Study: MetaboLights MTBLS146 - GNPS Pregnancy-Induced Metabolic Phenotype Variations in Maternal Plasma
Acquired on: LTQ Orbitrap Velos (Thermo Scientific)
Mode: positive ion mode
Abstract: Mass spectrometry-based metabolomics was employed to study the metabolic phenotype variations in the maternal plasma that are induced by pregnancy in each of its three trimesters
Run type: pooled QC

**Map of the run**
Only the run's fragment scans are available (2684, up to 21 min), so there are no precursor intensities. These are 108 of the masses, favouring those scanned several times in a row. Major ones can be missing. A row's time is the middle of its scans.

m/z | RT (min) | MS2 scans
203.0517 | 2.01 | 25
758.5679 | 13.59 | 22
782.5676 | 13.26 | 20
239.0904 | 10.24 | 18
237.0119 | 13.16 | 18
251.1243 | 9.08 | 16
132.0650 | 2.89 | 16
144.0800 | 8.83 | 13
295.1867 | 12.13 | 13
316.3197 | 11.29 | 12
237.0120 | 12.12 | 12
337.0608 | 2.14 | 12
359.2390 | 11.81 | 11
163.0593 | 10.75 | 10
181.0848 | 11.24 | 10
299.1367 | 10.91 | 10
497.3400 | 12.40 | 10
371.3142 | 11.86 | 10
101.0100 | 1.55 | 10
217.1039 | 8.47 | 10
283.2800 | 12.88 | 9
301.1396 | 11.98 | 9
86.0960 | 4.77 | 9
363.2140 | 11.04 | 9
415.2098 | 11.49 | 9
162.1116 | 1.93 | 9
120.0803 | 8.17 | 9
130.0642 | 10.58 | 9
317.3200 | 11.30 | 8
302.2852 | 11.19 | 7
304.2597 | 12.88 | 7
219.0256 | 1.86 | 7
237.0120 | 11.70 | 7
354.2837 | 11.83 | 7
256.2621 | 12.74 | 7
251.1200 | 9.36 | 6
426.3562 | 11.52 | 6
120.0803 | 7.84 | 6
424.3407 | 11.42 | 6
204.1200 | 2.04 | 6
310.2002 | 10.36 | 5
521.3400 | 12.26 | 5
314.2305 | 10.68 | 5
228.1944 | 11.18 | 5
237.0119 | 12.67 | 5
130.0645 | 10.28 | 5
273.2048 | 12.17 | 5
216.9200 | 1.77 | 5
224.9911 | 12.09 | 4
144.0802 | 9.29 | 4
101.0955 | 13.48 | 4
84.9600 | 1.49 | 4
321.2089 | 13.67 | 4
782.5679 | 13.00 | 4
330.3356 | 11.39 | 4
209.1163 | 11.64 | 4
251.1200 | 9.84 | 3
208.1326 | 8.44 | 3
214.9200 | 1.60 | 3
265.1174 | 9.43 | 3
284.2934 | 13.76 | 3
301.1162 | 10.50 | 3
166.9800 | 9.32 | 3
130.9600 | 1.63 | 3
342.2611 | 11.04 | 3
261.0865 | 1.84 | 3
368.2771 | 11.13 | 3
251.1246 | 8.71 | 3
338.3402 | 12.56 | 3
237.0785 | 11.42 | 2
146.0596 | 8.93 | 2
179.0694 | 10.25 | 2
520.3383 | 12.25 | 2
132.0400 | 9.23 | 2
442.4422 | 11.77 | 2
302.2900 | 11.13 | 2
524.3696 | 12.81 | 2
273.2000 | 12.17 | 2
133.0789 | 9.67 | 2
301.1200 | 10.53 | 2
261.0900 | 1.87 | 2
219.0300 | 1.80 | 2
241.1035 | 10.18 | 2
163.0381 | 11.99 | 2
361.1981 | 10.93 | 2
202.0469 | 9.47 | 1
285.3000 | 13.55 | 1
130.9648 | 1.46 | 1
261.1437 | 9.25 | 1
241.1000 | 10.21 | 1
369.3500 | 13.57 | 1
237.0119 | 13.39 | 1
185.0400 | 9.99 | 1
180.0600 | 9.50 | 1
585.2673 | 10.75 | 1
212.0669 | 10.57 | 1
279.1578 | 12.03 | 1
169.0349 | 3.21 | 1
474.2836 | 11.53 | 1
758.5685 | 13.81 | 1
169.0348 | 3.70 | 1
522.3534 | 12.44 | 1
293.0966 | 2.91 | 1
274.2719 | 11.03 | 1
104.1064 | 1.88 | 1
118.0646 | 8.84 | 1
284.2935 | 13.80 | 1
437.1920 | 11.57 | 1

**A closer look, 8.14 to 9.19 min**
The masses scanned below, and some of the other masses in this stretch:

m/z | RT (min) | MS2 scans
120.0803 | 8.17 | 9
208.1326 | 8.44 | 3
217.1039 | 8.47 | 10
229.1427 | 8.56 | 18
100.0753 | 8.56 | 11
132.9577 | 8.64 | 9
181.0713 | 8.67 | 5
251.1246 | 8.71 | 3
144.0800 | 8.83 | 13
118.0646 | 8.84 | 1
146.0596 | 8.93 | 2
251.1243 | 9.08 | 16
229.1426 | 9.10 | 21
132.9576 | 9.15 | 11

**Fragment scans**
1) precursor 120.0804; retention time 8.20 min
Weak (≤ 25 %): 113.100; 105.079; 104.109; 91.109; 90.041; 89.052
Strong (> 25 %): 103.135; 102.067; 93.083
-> Tentative composition C8H10N+. A better scan would help confirm this. Much of the strong signal is not assigned to this ion.

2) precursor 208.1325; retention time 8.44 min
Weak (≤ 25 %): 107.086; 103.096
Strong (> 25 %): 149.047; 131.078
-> Tentative composition C12H18NO2+. A better scan would help confirm this. Much of the strong signal is not assigned to this ion.

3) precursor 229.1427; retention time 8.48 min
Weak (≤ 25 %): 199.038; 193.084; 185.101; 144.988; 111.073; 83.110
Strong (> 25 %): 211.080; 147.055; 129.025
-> Tentative composition C12H21O4+. A better scan would help confirm this. Much of the strong signal is not assigned to this ion.

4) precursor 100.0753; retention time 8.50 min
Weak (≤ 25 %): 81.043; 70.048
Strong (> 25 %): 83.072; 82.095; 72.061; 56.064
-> Tentative composition C5H10NO+. A better scan would help confirm this. Much of the strong signal is not assigned to this ion.

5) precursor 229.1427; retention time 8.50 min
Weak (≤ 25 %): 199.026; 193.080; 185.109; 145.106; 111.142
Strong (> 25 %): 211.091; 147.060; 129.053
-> Tentative composition C12H21O4+. A better scan would help confirm this. Much of the strong signal is not assigned to this ion.

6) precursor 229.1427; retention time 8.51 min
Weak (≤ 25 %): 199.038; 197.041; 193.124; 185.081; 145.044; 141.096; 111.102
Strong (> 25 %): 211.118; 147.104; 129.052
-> Tentative composition C12H21O4+. A better scan would help confirm this. Much of the strong signal is not assigned to this ion.

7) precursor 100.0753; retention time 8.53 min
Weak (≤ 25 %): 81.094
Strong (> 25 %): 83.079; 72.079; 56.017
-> Tentative composition C5H10NO+. Much of the strong signal is not assigned to this ion.

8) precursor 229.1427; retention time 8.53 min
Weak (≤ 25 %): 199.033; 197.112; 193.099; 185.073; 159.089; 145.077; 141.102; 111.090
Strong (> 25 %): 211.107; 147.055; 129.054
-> Ion formula C12H21O4+; adduct and structure open. A better scan would help confirm this. Much of the strong signal is not assigned to this ion.

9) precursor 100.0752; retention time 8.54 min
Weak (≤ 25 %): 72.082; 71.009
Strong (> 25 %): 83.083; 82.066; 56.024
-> Tentative composition C5H10NO+. A better scan would help confirm this.
Peak assignments: 72.082 C4H10N+; 82.066 C5H8N+
Structure candidates for C5H9NO [M+H]+, most likely first: Butyl isocyanate, CCCCN=C=O: 0.11; something else: 0.89

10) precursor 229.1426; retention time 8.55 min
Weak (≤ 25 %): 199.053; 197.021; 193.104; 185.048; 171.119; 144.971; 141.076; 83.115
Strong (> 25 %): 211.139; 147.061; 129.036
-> Tentative composition C12H21O4+. A better scan would help confirm this. Much of the strong signal is not assigned to this ion.

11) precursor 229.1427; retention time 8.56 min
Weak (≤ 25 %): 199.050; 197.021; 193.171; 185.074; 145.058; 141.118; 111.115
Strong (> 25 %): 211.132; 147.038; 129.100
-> Tentative composition C12H21O4+. A better scan would help confirm this. Much of the strong signal is not assigned to this ion.

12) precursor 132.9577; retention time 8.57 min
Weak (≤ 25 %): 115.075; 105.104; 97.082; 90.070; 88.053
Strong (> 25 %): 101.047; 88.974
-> Reads as inorganic or metal-containing ion. A better scan would help confirm this.

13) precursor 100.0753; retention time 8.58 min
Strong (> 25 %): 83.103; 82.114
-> Tentative composition C5H10NO+. Much of the strong signal is not assigned to this ion.

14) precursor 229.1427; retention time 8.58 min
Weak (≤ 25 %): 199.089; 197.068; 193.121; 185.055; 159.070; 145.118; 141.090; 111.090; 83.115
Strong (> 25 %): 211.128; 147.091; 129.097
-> Tentative composition C12H21O4+. A better scan would help confirm this. Much of the strong signal is not assigned to this ion.

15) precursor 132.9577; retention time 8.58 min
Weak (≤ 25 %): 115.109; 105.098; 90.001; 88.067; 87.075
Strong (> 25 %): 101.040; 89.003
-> Reads as inorganic or metal-containing ion. A better scan would help confirm this.

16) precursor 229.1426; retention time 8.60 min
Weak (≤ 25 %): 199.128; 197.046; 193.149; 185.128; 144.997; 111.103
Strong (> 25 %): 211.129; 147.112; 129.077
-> Tentative composition C12H21O4+. A better scan would help confirm this.

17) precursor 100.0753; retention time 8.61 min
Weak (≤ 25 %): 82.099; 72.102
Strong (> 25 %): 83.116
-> Tentative composition C5H10NO+. Much of the strong signal is not assigned to this ion.

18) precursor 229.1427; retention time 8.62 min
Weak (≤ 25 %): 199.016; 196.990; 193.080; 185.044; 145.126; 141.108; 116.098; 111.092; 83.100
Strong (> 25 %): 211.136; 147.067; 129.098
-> Tentative composition C12H21O4+. A better scan would help confirm this.

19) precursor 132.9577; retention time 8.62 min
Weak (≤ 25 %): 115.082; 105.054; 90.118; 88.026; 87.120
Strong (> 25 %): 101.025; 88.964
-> Reads as inorganic or metal-containing ion. A better scan would help confirm this.

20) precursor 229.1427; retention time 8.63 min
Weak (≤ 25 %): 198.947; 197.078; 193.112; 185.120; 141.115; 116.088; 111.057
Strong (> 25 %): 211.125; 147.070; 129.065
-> C12H21O4+; most likely C12H20O4 as [M+H]+. No structure assigned. Much of the strong signal is not assigned to this ion.

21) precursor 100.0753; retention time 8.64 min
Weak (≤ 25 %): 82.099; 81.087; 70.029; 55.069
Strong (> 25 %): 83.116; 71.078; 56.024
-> Tentative composition C5H10NO+. A better scan would help confirm this. Much of the strong signal is not assigned to this ion.

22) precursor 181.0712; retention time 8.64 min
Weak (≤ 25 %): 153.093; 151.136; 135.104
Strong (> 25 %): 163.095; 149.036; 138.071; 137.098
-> Tentative composition C7H9N4O2+. A better scan would help confirm this. Much of the strong signal is not assigned to this ion.

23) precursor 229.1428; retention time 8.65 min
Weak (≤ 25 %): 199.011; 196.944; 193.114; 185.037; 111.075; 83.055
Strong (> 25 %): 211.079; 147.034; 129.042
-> Tentative composition C12H21O4+. A better scan would help confirm this. Much of the strong signal is not assigned to this ion.

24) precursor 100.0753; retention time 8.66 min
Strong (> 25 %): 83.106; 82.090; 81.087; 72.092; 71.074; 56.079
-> Tentative composition C5H10NO+. Much of the strong signal is not assigned to this ion.

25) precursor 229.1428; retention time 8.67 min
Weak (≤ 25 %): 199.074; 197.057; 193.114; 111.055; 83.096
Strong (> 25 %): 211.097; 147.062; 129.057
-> Ion formula C12H21O4+; adduct and structure open. A better scan would help confirm this. Much of the strong signal is not assigned to this ion.

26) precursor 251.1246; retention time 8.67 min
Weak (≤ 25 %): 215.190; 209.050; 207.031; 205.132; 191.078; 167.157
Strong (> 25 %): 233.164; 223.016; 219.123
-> Tentative composition C12H20NaO4+. This ion alone may not settle the call. Much of the strong signal is not assigned to this ion.

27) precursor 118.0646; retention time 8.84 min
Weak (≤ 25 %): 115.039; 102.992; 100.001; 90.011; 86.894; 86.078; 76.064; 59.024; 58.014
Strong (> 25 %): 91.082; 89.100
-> Tentative composition C8H8N+. A better scan would help confirm this. Much of the strong signal is not assigned to this ion.

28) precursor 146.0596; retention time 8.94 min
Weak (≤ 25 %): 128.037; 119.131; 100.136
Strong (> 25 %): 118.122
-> Tentative composition C9H8NO+. A better scan would help confirm this. Much of the strong signal is not assigned to this ion.

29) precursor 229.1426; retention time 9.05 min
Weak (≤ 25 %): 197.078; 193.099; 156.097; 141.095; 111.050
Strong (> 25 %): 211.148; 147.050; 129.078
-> Ion formula C12H21O4+; adduct and structure open. A better scan would help confirm this. Much of the strong signal is not assigned to this ion.

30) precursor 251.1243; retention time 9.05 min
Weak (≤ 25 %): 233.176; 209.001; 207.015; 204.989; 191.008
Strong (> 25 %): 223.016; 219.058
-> Tentative composition C12H20NaO4+. This ion alone may not settle the call. Much of the strong signal is not assigned to this ion.

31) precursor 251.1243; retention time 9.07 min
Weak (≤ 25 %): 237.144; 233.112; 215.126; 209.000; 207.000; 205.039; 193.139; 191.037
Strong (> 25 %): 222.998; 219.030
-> Ion formula C12H20NaO4+; adduct and structure open. This ion alone may not settle the call. Much of the strong signal is not assigned to this ion.

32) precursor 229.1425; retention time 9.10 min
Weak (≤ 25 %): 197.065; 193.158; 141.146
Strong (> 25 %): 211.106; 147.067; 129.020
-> Tentative composition C12H21O4+. A better scan would help confirm this. Much of the strong signal is not assigned to this ion.

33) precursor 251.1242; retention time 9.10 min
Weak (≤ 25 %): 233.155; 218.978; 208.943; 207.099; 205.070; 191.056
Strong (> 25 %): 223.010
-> Tentative composition C12H20NaO4+. This ion alone may not settle the call. Much of the strong signal is not assigned to this ion.

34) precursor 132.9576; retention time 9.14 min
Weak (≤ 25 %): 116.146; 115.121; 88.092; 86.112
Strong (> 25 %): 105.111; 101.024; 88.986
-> Reads as inorganic or metal-containing ion. A better scan would help confirm this.

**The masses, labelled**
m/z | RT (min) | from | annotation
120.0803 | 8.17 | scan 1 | tentatively C8H10N+ (the spectrum may be mixed)
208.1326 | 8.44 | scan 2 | tentatively C12H18NO2+ (the spectrum may be mixed)
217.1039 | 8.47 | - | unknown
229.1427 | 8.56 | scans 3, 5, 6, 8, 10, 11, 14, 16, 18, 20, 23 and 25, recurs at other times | probably C12H20O4 [M+H]+ (the spectrum may be mixed) (perhaps background, or a peak's tail)
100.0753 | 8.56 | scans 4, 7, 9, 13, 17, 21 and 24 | tentatively C5H10NO+ (the spectrum may be mixed)
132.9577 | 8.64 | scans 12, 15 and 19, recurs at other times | probably an inorganic or metal-containing ion (perhaps background, or a peak's tail)
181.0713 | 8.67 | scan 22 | tentatively C7H9N4O2+ (the spectrum may be mixed)
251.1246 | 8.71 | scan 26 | tentatively C12H20NaO4+ (the spectrum may be mixed)
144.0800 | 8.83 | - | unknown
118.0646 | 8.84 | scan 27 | tentatively C8H8N+ (the spectrum may be mixed)
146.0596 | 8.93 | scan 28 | tentatively C9H8NO+ (the spectrum may be mixed)
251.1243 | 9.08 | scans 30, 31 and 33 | tentatively C12H20NaO4+ (the spectrum may be mixed)
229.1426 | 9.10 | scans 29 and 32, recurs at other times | probably C12H21O4+ (the spectrum may be mixed) (perhaps background, or a peak's tail)
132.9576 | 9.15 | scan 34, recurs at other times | probably an inorganic or metal-containing ion (perhaps background, or a peak's tail)